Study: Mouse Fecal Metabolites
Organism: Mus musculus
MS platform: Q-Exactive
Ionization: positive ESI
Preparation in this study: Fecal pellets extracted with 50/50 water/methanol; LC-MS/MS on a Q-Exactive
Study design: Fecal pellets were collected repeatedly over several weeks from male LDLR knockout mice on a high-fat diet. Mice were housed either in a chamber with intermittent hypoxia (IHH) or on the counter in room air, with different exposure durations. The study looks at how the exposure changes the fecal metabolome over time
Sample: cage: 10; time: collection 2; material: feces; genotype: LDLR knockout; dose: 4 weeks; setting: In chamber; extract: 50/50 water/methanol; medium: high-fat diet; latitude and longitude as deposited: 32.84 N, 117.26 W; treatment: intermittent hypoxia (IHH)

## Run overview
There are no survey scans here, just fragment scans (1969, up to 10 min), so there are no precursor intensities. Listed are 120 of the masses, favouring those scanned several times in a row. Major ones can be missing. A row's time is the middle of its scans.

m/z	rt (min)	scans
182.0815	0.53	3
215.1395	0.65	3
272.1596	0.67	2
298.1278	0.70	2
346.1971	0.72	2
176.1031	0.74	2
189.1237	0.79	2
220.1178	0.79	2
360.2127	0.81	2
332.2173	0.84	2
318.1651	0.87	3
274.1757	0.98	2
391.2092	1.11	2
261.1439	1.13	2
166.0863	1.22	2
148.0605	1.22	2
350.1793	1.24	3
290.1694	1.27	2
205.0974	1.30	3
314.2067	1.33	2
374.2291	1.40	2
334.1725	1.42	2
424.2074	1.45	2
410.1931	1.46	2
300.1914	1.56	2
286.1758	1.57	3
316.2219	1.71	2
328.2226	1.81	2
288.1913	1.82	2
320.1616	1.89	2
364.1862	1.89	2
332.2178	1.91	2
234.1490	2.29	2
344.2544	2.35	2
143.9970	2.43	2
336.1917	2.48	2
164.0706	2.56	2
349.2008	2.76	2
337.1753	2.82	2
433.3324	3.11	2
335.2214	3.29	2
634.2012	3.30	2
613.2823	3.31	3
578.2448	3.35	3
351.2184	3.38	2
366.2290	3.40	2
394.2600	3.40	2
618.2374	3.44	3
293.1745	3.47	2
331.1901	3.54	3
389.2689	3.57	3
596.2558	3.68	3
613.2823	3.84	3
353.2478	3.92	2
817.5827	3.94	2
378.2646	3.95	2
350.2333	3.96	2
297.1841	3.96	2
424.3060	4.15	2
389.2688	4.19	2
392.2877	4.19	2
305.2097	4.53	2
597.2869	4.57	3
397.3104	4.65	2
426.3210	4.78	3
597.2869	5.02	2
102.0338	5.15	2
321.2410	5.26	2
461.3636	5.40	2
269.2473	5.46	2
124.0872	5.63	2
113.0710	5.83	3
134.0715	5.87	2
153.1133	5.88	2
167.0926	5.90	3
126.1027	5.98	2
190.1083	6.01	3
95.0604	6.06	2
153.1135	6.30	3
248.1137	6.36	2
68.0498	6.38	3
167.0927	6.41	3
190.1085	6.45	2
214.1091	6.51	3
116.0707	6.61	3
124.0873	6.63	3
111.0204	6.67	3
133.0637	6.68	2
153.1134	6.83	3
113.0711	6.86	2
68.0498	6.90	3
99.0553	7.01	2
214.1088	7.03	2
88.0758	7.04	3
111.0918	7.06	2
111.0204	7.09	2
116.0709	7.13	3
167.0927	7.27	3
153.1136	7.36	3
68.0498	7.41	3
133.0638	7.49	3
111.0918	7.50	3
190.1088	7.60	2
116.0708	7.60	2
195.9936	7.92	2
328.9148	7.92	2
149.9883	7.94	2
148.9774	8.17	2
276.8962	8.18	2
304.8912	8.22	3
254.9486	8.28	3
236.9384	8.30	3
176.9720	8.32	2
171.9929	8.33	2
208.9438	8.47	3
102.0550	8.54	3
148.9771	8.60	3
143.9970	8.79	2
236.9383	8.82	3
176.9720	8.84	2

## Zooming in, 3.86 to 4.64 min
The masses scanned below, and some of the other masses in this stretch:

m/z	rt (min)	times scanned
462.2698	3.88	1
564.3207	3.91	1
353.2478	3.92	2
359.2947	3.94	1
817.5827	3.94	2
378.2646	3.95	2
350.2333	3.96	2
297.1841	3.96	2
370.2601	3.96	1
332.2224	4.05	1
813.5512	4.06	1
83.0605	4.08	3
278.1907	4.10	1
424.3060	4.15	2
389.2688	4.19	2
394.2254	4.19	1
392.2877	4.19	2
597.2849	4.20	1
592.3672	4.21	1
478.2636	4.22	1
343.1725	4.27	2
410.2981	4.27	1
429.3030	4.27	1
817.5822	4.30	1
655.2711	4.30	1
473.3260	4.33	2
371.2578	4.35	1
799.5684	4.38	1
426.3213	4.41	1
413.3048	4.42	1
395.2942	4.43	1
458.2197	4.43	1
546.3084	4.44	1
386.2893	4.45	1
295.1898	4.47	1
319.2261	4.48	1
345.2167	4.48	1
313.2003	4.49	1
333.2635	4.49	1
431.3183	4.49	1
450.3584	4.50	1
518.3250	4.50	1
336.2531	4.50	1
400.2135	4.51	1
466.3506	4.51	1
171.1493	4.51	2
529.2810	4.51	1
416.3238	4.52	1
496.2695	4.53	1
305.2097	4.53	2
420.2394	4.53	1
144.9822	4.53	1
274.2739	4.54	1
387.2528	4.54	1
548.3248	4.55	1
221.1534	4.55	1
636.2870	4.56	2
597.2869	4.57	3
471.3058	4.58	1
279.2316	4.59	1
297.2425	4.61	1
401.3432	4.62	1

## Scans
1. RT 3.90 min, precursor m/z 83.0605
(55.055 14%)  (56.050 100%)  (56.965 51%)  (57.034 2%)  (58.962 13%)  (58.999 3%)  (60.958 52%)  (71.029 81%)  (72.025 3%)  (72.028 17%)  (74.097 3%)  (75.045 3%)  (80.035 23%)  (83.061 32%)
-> Ion formula C4H7N2+; adduct and structure open. A better scan would help confirm this. Much of the strong signal is not assigned to this ion.

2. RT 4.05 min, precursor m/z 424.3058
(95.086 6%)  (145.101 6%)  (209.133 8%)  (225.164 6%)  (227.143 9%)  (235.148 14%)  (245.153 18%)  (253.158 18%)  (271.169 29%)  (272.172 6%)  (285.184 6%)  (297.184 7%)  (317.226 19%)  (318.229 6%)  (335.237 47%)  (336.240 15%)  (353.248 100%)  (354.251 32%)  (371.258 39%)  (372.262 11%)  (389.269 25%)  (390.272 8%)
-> Tentatively 7-Ketodeoxycholic acid, CC(CCC(=O)O)C1CCC2C3C(=O)CC4CC(O)CCC4(C)C3CC(O)C12C (C24H38O5, [M+NH4]+). Likely class: Steroids and steroid derivatives.
Candidates for C24H38O5 [M+NH4]+, with the chance of each:
7-Ketodeoxycholic acid, CC(CCC(=O)O)C1CCC2C3C(=O)CC4CC(O)CCC4(C)C3CC(O)C12C, p=67%
not listed, p=33%
Annotated peaks:
m/z 95.086 C7H11+
m/z 145.101 C11H13+
m/z 209.133 C16H17+
m/z 225.164 C17H21+
m/z 227.143 C16H19O+
m/z 335.237 C24H31O+
m/z 353.248 C24H33O2+
m/z 371.258 C24H35O3+ (loss of 2 H2O + NH3)
m/z 389.269 C24H37O4+ (loss of H2O + NH3)

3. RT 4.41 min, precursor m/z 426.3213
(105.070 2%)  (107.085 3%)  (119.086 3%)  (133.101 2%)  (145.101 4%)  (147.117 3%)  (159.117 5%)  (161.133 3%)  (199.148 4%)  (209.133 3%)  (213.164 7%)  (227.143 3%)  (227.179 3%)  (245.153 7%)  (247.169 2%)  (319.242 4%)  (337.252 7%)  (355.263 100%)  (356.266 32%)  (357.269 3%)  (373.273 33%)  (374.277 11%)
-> Neutral formula C24H40O5 ([M+NH4]+); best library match cholic acid, SMILES CC(CCC(=O)O)C1CCC2C3C(O)CC4CC(O)CCC4(C)C3CC(O)C12C. Belongs to Steroids and steroid derivatives.
Annotated peaks:
m/z 105.070 C8H9+
m/z 107.085 C8H11+
m/z 119.086 C9H11+
m/z 133.101 C10H13+
m/z 145.101 C11H13+
m/z 147.117 C11H15+
m/z 159.117 C12H15+
m/z 161.133 C12H17+
m/z 199.148 C15H19+
m/z 209.133 C16H17+
m/z 213.164 C16H21+
m/z 227.143 C16H19O+
m/z 227.179 C17H23+
m/z 337.252 C24H33O+
m/z 355.263 C24H35O2+
m/z 373.273 C24H37O3+ (loss of 2 H2O + NH3)

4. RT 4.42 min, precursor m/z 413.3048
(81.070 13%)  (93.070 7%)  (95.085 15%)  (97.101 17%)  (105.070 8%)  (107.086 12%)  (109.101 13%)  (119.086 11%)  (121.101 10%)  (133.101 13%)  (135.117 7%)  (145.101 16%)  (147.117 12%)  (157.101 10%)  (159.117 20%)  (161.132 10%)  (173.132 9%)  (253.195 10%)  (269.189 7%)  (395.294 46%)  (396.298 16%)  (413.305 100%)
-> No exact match. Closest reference: 9-acetyl-17-hydroxy-10,14-dimethyl-20-oxahexacyclo[11.9.0.0<2,10>.0<4,9>.0<14, 19>.0<19,21>]docosane, CC(=O)C12CCCCC1CC1C3CC4OC45CC(O)CCC5(C)C3CCC12C ([M+H-H2O]+ 369.2788), shifted by +44.0262 (+C2H4O). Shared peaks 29, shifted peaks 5. Ion formula C27H41O3+. The link is tentative.
Annotated peaks:
m/z 81.070 C6H9+
m/z 93.070 C7H9+
m/z 95.085 C7H11+
m/z 105.070 C8H9+
m/z 107.086 C8H11+
m/z 109.101 C8H13+
m/z 119.086 C9H11+
m/z 121.101 C9H13+
m/z 133.101 C10H13+
m/z 135.117 C10H15+
m/z 145.101 C11H13+
m/z 147.117 C11H15+
m/z 157.101 C12H13+
m/z 159.117 C12H15+
m/z 161.132 C12H17+
m/z 173.132 C13H17+
m/z 269.189 C19H25O+ (loss of C8H16O2)
m/z 395.294 C27H39O2+ (loss of H2O)
m/z 413.305 precursor

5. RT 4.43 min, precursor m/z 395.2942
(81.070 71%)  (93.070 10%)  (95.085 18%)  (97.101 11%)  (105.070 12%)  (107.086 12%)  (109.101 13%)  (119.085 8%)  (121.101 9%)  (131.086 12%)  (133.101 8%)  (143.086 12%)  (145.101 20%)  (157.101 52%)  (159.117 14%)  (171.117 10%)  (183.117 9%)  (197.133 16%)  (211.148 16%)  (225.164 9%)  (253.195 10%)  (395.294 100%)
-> Ion formula C27H39O2+; adduct and structure open. Likely class: Steroids and steroid derivatives.
Annotated peaks:
m/z 81.070 C6H9+
m/z 93.070 C7H9+
m/z 95.085 C7H11+
m/z 97.101 C7H13+
m/z 105.070 C8H9+
m/z 107.086 C8H11+
m/z 109.101 C8H13+
m/z 119.085 C9H11+
m/z 121.101 C9H13+
m/z 131.086 C10H11+
m/z 133.101 C10H13+
m/z 143.086 C11H11+
m/z 145.101 C11H13+
m/z 157.101 C12H13+
m/z 159.117 C12H15+
m/z 171.117 C13H15+
m/z 183.117 C14H15+
m/z 197.133 C15H17+ (loss of C12H22O2)
m/z 211.148 C16H19+ (loss of C11H20O2)
m/z 225.164 C17H21+ (loss of C10H18O2)
m/z 253.195 C19H25+ (loss of C8H14O2)
m/z 395.294 precursor

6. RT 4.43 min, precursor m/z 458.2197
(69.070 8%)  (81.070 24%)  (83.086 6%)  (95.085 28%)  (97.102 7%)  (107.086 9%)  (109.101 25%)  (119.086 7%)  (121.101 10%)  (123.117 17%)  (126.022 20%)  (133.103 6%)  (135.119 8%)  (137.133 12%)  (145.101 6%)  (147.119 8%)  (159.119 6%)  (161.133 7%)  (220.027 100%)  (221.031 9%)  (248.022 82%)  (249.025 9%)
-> Fragments with one fitting formula: 161.133 C12H17+, 145.101 C11H13+, 137.133 C10H17+, 123.117 C9H15+, 121.101 C9H13+, 119.086 C9H11+, 109.101 C8H13+, 107.086 C8H11+, 97.102 C7H13+, 95.085 C7H11+, 83.086 C6H11+, 81.070 C6H9+, 69.070 C5H9+.

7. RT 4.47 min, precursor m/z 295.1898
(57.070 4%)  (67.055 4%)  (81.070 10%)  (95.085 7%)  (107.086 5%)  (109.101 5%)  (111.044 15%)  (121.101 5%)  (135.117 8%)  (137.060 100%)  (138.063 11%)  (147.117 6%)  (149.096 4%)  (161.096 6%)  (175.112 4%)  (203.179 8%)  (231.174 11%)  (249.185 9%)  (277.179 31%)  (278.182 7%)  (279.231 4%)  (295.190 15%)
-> Ion formula C17H27O4+; adduct and structure open.
Annotated peaks:
m/z 57.070 C4H9+
m/z 67.055 C5H7+
m/z 81.070 C6H9+
m/z 95.085 C7H11+
m/z 107.086 C8H11+ (loss of C9H16O4)
m/z 109.101 C8H13+ (loss of C9H14O4)
m/z 111.044 C6H7O2+ (loss of C11H20O2)
m/z 121.101 C9H13+ (loss of C8H14O4)
m/z 135.117 C10H15+ (loss of C7H12O4)
m/z 137.060 C8H9O2+ (loss of C9H18O2)
m/z 147.117 C11H15+ (loss of C6H12O4)
m/z 149.096 C10H13O+ (loss of C7H14O3)
m/z 161.096 C11H13O+ (loss of C6H14O3)
m/z 175.112 C12H15O+ (loss of C5H12O3)
m/z 203.179 C15H23+ (loss of C2H4O4)
m/z 231.174 C16H23O+ (loss of CH2O2 + H2O)
m/z 249.185 C16H25O2+ (loss of CH2O2)
m/z 277.179 C17H25O3+ (loss of H2O)
m/z 295.190 precursor

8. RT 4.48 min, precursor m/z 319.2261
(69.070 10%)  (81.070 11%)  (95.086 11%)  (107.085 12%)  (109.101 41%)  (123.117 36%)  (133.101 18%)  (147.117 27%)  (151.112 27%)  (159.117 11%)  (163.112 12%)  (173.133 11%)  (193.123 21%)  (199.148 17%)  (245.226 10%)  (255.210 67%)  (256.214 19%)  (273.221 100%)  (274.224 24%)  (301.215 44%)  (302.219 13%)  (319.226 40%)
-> Ion formula C20H31O3+; adduct and structure open. Likely class: Prenol lipids.
Annotated peaks:
m/z 69.070 C5H9+
m/z 81.070 C6H9+
m/z 95.086 C7H11+
m/z 107.085 C8H11+
m/z 109.101 C8H13+
m/z 123.117 C9H15+ (loss of C11H16O3)
m/z 133.101 C10H13+ (loss of C10H18O3)
m/z 147.117 C11H15+ (loss of C9H16O3)
m/z 151.112 C10H15O+ (loss of C10H16O2)
m/z 159.117 C12H15+ (loss of C8H16O3)
m/z 163.112 C11H15O+ (loss of C9H16O2)
m/z 173.133 C13H17+ (loss of C7H14O3)
m/z 193.123 C12H17O2+ (loss of C8H14O)
m/z 199.148 C15H19+ (loss of C5H12O3)
m/z 245.226 C18H29+ (loss of C2H2O3)
m/z 255.210 C19H27+ (loss of CH2O2 + H2O)
m/z 273.221 C19H29O+ (loss of CH2O2)
m/z 301.215 C20H29O2+ (loss of H2O)
m/z 319.226 precursor

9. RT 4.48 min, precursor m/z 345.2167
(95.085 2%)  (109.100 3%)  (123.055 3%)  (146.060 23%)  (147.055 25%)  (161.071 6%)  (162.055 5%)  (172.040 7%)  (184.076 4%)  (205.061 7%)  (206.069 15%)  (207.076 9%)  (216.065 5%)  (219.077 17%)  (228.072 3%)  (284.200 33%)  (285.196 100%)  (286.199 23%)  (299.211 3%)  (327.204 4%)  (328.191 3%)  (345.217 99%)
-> C20H29N2O3+; most likely C20H28N2O3 as [M+H]+. No structure assigned.
Annotated peaks:
m/z 146.060 C9H8NO+ (loss of C11H21NO2)
m/z 147.055 C8H7N2O+ (loss of C12H22O2)
m/z 161.071 C9H9N2O+ (loss of C11H20O2)
m/z 162.055 C9H8NO2+ (loss of C11H21NO)
m/z 172.040 C10H6NO2+ (loss of C10H23NO)
m/z 184.076 C12H10NO+ (loss of C8H19NO2)
m/z 205.061 C10H9N2O3+ (loss of C10H20)
m/z 206.069 C10H10N2O3+•
m/z 207.076 C10H11N2O3+ (loss of C10H18)
m/z 216.065 C12H10NO3+ (loss of C8H19N)
m/z 219.077 C11H11N2O3+ (loss of C9H18)
m/z 284.200 C19H26NO+ (loss of CH3NO2)
m/z 285.196 C18H25N2O+ (loss of C2H4O2)
m/z 345.217 precursor

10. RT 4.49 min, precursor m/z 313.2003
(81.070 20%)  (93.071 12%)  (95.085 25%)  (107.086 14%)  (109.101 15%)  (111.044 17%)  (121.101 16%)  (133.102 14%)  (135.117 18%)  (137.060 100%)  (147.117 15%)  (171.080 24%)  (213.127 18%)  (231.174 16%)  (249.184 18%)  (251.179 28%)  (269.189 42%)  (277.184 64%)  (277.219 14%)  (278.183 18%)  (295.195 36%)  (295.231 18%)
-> Best ion formula, uncertain: C17H29O5+.
Annotated peaks:
m/z 81.070 C6H9+
m/z 93.071 C7H9+
m/z 95.085 C7H11+
m/z 107.086 C8H11+
m/z 109.101 C8H13+
m/z 111.044 C6H7O2+
m/z 121.101 C9H13+ (loss of C8H16O5)
m/z 133.102 C10H13+ (loss of C7H16O5)
m/z 135.117 C10H15+ (loss of C7H14O5)
m/z 137.060 C8H9O2+ (loss of C9H20O3)
m/z 147.117 C11H15+ (loss of C6H14O5)
m/z 171.080 C12H11O+
m/z 213.127 C15H17O+
m/z 231.174 C16H23O+
m/z 249.184 C16H25O2+ (loss of CH2O2 + H2O)

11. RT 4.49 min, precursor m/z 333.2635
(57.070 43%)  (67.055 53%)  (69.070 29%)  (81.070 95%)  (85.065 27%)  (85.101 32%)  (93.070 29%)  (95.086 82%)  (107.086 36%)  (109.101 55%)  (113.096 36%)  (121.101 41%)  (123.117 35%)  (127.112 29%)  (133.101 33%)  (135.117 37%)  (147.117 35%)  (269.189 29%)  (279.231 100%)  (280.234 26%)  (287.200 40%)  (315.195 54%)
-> C18H37O5+; most likely C18H36O5 as [M+H]+. No structure assigned. Likely class: Fatty Acyls.
Candidates for C18H36O5 [M+H]+, with the chance of each:
9,11,12-trihydroxyoctadecanoic acid, CCCCCCC(O)C(O)CC(O)CCCCCCCC(=O)O, p=9%
10,11,12-trihydroxyoctadecanoic acid, CCCCCCC(O)C(O)C(O)CCCCCCCCC(=O)O, p=6%
9,10,12-trihydroxyoctadecanoic acid, CCCCCCC(O)CC(O)C(O)CCCCCCCC(=O)O, p=5%
not listed, p=80%
Annotated peaks:
m/z 57.070 C4H9+
m/z 67.055 C5H7+
m/z 69.070 C5H9+
m/z 81.070 C6H9+
m/z 85.065 C5H9O+
m/z 85.101 C6H13+
m/z 93.070 C7H9+
m/z 95.086 C7H11+
m/z 107.086 C8H11+
m/z 109.101 C8H13+
m/z 113.096 C7H13O+
m/z 121.101 C9H13+
m/z 123.117 C9H15+
m/z 127.112 C8H15O+
m/z 133.101 C10H13+
m/z 135.117 C10H15+
m/z 147.117 C11H15+
m/z 279.231 C18H31O2+ (loss of 3 H2O)

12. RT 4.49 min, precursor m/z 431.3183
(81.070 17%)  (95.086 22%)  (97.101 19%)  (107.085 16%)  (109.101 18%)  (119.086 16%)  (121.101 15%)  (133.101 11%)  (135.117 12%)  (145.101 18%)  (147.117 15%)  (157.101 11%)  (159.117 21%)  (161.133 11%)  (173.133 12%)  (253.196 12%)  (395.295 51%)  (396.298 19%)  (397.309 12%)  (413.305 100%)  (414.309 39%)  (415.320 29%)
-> Ion formula C27H43O4+; adduct and structure open. Likely class: Steroids and steroid derivatives.
Annotated peaks:
m/z 81.070 C6H9+
m/z 95.086 C7H11+
m/z 97.101 C7H13+
m/z 107.085 C8H11+
m/z 109.101 C8H13+
m/z 119.086 C9H11+
m/z 121.101 C9H13+
m/z 133.101 C10H13+
m/z 135.117 C10H15+
m/z 145.101 C11H13+
m/z 147.117 C11H15+
m/z 157.101 C12H13+
m/z 159.117 C12H15+
m/z 161.133 C12H17+
m/z 173.133 C13H17+
m/z 253.196 C19H25+ (loss of C8H18O4)
m/z 395.295 C27H39O2+ (loss of 2 H2O)
m/z 413.305 C27H41O3+ (loss of H2O)

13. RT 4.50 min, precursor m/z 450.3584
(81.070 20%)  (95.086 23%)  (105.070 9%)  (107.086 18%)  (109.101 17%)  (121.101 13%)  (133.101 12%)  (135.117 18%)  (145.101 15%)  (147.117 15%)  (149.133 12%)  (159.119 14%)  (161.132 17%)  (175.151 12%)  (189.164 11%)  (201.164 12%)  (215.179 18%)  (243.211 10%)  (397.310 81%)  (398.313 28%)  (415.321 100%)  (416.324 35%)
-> C27H48NO4+; most likely C27H44O4 as [M+NH4]+. No structure assigned. Likely class: Steroids and steroid derivatives.
Candidates for C27H44O4 [M+NH4]+, with the chance of each:
3beta,7alpha-Dihydroxy-5-cholestenoate, CC(CCCC(C)C1CCC2C3C(O)C=C4CC(O)CCC4(C)C3CCC12C)C(=O)O, p=17%
CC(CCCC(C)C1CCC2C3=CCC4CC(O)CCC4(C)C3CC(O)C21C)C(=O)O (in silico), p=3%
not listed, p=80%
Annotated peaks:
m/z 81.070 C6H9+
m/z 95.086 C7H11+
m/z 105.070 C8H9+
m/z 107.086 C8H11+
m/z 109.101 C8H13+
m/z 121.101 C9H13+
m/z 133.101 C10H13+
m/z 135.117 C10H15+
m/z 145.101 C11H13+
m/z 147.117 C11H15+
m/z 149.133 C11H17+
m/z 161.132 C12H17+
m/z 189.164 C14H21+
m/z 201.164 C15H21+
m/z 215.179 C16H23+
m/z 243.211 C18H27+
m/z 397.310 C27H41O2+ (loss of 2 H2O + NH3)
m/z 415.321 C27H43O3+ (loss of H2O + NH3)

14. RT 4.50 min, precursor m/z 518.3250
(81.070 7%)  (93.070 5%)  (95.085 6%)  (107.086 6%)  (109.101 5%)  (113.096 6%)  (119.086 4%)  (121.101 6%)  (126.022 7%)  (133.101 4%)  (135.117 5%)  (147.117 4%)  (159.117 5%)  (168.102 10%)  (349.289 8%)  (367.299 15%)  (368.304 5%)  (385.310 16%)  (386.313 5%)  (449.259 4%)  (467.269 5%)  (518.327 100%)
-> Fragments with one fitting formula: 159.117 C12H15+, 147.117 C11H15+, 135.117 C10H15+, 133.101 C10H13+, 121.101 C9H13+, 119.086 C9H11+, 109.101 C8H13+, 107.086 C8H11+, 95.085 C7H11+, 93.070 C7H9+, 81.070 C6H9+.

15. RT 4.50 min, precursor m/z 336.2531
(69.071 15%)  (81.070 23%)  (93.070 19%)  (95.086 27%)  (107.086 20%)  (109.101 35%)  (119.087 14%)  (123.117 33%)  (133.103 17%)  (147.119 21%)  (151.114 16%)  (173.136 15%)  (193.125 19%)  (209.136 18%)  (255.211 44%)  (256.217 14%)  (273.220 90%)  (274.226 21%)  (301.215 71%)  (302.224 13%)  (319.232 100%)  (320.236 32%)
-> C20H34NO3+; most likely C20H30O3 as [M+NH4]+. No structure assigned. Likely class: Prenol lipids.
Candidates for C20H30O3 [M+NH4]+, with the chance of each:
Isosteviol, CC12CCC3C(CCC4C(C)(C(=O)O)CCCC34C)(CC1=O)C2, p=45%
CC(C)C1=CC2(O)CCC3C(C)(C)CCCC34C(=O)OC24CC1, p=5%
not listed, p=50%
Annotated peaks:
m/z 69.071 C5H9+
m/z 81.070 C6H9+
m/z 93.070 C7H9+
m/z 95.086 C7H11+
m/z 107.086 C8H11+
m/z 109.101 C8H13+
m/z 123.117 C9H15+
m/z 255.211 C19H27+
m/z 273.220 C19H29O+ (loss of CH5NO2)
m/z 301.215 C20H29O2+ (loss of H2O + NH3)
m/z 302.224 C20H30O2+•

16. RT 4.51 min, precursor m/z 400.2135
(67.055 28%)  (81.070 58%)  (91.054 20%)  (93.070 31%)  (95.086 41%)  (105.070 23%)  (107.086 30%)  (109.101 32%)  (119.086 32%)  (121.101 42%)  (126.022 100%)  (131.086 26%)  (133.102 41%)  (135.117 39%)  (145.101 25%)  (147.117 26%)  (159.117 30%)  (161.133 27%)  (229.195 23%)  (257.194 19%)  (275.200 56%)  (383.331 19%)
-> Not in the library, but it fragments like FA 18:3 amide of taurine offset by +13.9793 = +O -H2. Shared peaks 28, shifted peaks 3. Ion C20H34NO5S+, neutral C20H33NO5S. The formula is firmer than the structure.
Annotated peaks:
m/z 81.070 C6H9+
m/z 91.054 C7H7+
m/z 93.070 C7H9+
m/z 95.086 C7H11+
m/z 105.070 C8H9+
m/z 107.086 C8H11+
m/z 109.101 C8H13+
m/z 119.086 C9H11+
m/z 121.101 C9H13+
m/z 126.022 C2H8NO3S+
m/z 131.086 C10H11+
m/z 133.102 C10H13+
m/z 135.117 C10H15+
m/z 145.101 C11H13+
m/z 147.117 C11H15+
m/z 159.117 C12H15+
m/z 161.133 C12H17+
m/z 257.194 C15H29OS+ (loss of C5H5NO4)
m/z 275.200 C18H27O2+ (loss of C2H7NO3S)

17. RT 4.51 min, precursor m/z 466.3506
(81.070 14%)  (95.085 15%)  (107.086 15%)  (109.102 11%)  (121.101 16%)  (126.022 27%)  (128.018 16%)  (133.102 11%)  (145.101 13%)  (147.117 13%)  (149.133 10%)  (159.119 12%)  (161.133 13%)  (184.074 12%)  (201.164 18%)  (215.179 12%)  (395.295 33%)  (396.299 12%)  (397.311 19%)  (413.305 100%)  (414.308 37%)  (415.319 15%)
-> C27H48NO5+; most likely C27H44O5 as [M+NH4]+. No structure assigned. Likely class: Steroids and steroid derivatives.
Candidates for C27H44O5 [M+NH4]+, with the chance of each:
CC(CCC(O)C(C)C(=O)O)C1CCC2C3C(O)C=C4CC(O)CCC4(C)C3CCC12C, p=12%
7beta,12alpha-Dihydroxy-3-oxo-5beta-cholestan-26-oic acid, CC(CCCC(C)C1CCC2C3C(O)CC4CC(=O)CCC4(C)C3CC(O)C12C)C(=O)O, p=7%
C=CCC1C(O)C2C(CC(O)C3(C)C(C(C)CCC(=O)O)CCC23)C2(C)CCC(O)CC12, p=4%
not listed, p=77%
Annotated peaks:
m/z 81.070 C6H9+
m/z 95.085 C7H11+
m/z 107.086 C8H11+
m/z 121.101 C9H13+
m/z 133.102 C10H13+
m/z 145.101 C11H13+
m/z 147.117 C11H15+
m/z 149.133 C11H17+
m/z 161.133 C12H17+
m/z 201.164 C15H21+
m/z 215.179 C16H23+
m/z 395.295 C27H39O2+
m/z 413.305 C27H41O3+ (loss of 2 H2O + NH3)

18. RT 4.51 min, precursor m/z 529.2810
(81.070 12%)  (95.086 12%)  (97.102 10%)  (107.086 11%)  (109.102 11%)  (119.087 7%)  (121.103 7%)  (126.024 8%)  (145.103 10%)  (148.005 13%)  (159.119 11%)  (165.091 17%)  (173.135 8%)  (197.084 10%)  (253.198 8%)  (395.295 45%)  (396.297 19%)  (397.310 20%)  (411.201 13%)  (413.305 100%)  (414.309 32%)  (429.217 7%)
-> Fragments with one fitting formula: 107.086 C8H11+, 97.102 C7H13+, 95.086 C7H11+, 81.070 C6H9+.

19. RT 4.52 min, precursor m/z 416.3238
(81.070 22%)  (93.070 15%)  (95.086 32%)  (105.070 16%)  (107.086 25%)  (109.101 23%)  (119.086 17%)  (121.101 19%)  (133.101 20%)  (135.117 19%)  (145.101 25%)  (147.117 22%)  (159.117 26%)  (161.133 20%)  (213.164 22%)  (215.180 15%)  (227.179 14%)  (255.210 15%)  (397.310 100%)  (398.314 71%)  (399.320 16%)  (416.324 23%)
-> C27H43O3+; most likely C27H42O3 as [M+H]+. No structure assigned. Likely class: Steroids and steroid derivatives. The selected precursor is its M+1 isotope peak.

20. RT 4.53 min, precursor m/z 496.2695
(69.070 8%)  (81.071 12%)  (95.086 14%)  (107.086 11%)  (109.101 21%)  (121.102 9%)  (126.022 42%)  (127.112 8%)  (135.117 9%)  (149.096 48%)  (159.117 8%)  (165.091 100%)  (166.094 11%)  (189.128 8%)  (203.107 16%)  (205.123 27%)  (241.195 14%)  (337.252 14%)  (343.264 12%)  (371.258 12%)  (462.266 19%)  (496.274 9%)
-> Fragments with one fitting formula: 159.117 C12H15+, 135.117 C10H15+, 121.102 C9H13+, 109.101 C8H13+, 107.086 C8H11+, 95.086 C7H11+, 81.071 C6H9+, 69.070 C5H9+. Formula candidates: C26H42NO6S+ 0.10.

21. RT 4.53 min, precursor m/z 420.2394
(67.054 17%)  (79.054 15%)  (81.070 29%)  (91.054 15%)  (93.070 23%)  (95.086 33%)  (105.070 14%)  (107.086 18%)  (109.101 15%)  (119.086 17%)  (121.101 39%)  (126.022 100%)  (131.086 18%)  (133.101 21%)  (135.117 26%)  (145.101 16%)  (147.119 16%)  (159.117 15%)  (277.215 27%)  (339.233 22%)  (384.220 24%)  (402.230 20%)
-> C20H38NO6S+; most likely C20H37NO6S as [M+H]+. No structure assigned.
Annotated peaks:
m/z 67.054 C5H7+
m/z 79.054 C6H7+
m/z 81.070 C6H9+
m/z 91.054 C7H7+
m/z 93.070 C7H9+
m/z 95.086 C7H11+
m/z 105.070 C8H9+
m/z 107.086 C8H11+
m/z 109.101 C8H13+
m/z 119.086 C9H11+
m/z 121.101 C9H13+
m/z 126.022 C2H8NO3S+
m/z 131.086 C10H11+
m/z 133.101 C10H13+
m/z 135.117 C10H15+
m/z 145.101 C11H13+
m/z 159.117 C12H15+
m/z 277.215 C18H29O2+
m/z 384.220 C20H34NO4S+ (loss of 2 H2O)
m/z 402.230 C20H36NO5S+ (loss of H2O)

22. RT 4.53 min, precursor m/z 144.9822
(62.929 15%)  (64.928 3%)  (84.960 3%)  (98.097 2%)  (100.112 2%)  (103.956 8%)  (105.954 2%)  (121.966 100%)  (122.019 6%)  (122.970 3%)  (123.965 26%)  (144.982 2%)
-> Reads as inorganic or metal-containing ion.

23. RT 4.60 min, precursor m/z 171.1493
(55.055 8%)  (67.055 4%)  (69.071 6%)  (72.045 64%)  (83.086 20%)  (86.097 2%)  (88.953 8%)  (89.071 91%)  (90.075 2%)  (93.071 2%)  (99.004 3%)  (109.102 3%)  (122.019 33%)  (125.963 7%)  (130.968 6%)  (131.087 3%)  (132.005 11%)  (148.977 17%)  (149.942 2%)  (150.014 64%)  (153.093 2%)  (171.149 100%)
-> Tentatively 3-Cyclohexyl-1,1-dimethylurea, CN(C)C(=O)NC1CCCCC1 (C9H18N2O, [M+H]+).
Candidates for C9H18N2O [M+H]+, with the chance of each:
3-Cyclohexyl-1,1-dimethylurea, CN(C)C(=O)NC1CCCCC1, p=62%
not listed, p=38%
Annotated peaks:
m/z 55.055 C4H7+ (loss of C5H12N2O)
m/z 69.071 C5H9+ (loss of C4H10N2O)
m/z 72.045 C3H6NO+ (loss of C6H13N)
m/z 83.086 C6H11+ (loss of C3H8N2O)
m/z 89.071 C3H9N2O+ (loss of C6H10)
m/z 171.149 precursor

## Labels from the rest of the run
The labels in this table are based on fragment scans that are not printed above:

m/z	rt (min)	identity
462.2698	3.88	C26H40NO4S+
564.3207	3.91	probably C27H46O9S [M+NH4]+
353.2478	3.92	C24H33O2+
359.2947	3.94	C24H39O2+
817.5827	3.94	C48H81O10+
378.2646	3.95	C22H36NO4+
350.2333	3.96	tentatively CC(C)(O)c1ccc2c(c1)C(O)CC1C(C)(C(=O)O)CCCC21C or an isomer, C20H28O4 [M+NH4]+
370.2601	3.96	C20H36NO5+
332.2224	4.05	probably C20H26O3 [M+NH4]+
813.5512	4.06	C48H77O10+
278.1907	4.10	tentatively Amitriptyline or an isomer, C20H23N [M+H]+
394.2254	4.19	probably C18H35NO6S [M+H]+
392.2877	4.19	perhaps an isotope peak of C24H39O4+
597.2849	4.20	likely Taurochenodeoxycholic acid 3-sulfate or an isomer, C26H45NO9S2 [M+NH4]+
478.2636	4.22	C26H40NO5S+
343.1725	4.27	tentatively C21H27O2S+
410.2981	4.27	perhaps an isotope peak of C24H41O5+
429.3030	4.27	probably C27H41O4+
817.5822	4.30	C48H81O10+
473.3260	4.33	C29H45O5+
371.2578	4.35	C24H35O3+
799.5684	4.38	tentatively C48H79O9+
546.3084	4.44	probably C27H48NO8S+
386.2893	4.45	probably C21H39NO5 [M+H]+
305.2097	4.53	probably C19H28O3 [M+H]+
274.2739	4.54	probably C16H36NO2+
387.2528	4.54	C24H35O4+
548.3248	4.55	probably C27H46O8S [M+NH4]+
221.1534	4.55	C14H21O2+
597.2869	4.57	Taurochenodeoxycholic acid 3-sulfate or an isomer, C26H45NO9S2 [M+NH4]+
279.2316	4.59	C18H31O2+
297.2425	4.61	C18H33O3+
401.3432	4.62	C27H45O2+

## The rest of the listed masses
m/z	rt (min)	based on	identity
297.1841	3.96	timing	probably [M+H-2H2O]+ of the molecule that gives 350.2333 (C20H28O4)
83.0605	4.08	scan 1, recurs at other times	probably C4H7N2+ (the spectrum may be mixed) (perhaps background, or a peak's tail)
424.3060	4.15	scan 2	tentatively 7-Ketodeoxycholic acid, C24H38O5 [M+NH4]+
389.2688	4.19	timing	probably [M+H-H2O]+ of the molecule that gives 424.3060 (tentatively 7-Ketodeoxycholic acid)
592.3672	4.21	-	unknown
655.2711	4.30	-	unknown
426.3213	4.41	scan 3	putatively cholic acid, C24H40O5 [M+NH4]+
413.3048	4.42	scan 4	C27H41O3+
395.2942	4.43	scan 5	C27H39O2+
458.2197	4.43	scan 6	unknown
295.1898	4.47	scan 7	C17H27O4+
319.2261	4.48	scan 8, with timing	probably [M+H]+ of the molecule that gives 336.2531 (C20H30O3)
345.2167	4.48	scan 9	probably C20H28N2O3 [M+H]+
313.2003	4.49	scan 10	tentatively C17H29O5+
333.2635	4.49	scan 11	probably C18H36O5 [M+H]+
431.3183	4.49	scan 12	C27H43O4+
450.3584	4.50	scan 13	probably C27H44O4 [M+NH4]+
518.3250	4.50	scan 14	unknown
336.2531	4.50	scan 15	probably C20H30O3 [M+NH4]+
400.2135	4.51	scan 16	C20H34NO5S+
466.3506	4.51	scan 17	probably C27H44O5 [M+NH4]+
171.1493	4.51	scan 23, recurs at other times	tentatively 3-Cyclohexyl-1,1-dimethylurea, C9H18N2O [M+H]+ (perhaps background, or a peak's tail)
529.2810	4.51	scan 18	unknown
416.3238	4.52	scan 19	perhaps an isotope peak of C27H43O3+
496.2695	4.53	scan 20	unknown
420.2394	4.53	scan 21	probably C20H37NO6S [M+H]+
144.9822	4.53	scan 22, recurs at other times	probably an inorganic or metal-containing ion (perhaps background, or a peak's tail)
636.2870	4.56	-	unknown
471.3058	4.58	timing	probably [M+Na]+ of the molecule that gives 466.3506 (C27H44O5)

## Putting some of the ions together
- At 3.96 min, 2 masses probably come from one molecule, tentatively CC(C)(O)c1ccc2c(c1)C(O)CC1C(C)(C(=O)O)CCCC21C or an isomer (C20H28O4): 350.2333 [M+NH4]+ and 297.1841 [M+H-2H2O]+.
- At 4.15 min, 2 masses probably come from one molecule, tentatively 7-Ketodeoxycholic acid (C24H38O5): 424.3060 [M+NH4]+ and 389.2688 [M+H-H2O]+.
- At 4.50 min, 2 masses probably come from one molecule, C20H30O3: 336.2531 [M+NH4]+ and 319.2261 [M+H]+.
- At 4.51 min, 2 masses probably come from one molecule, C27H44O5: 466.3506 [M+NH4]+ and 471.3058 [M+Na]+.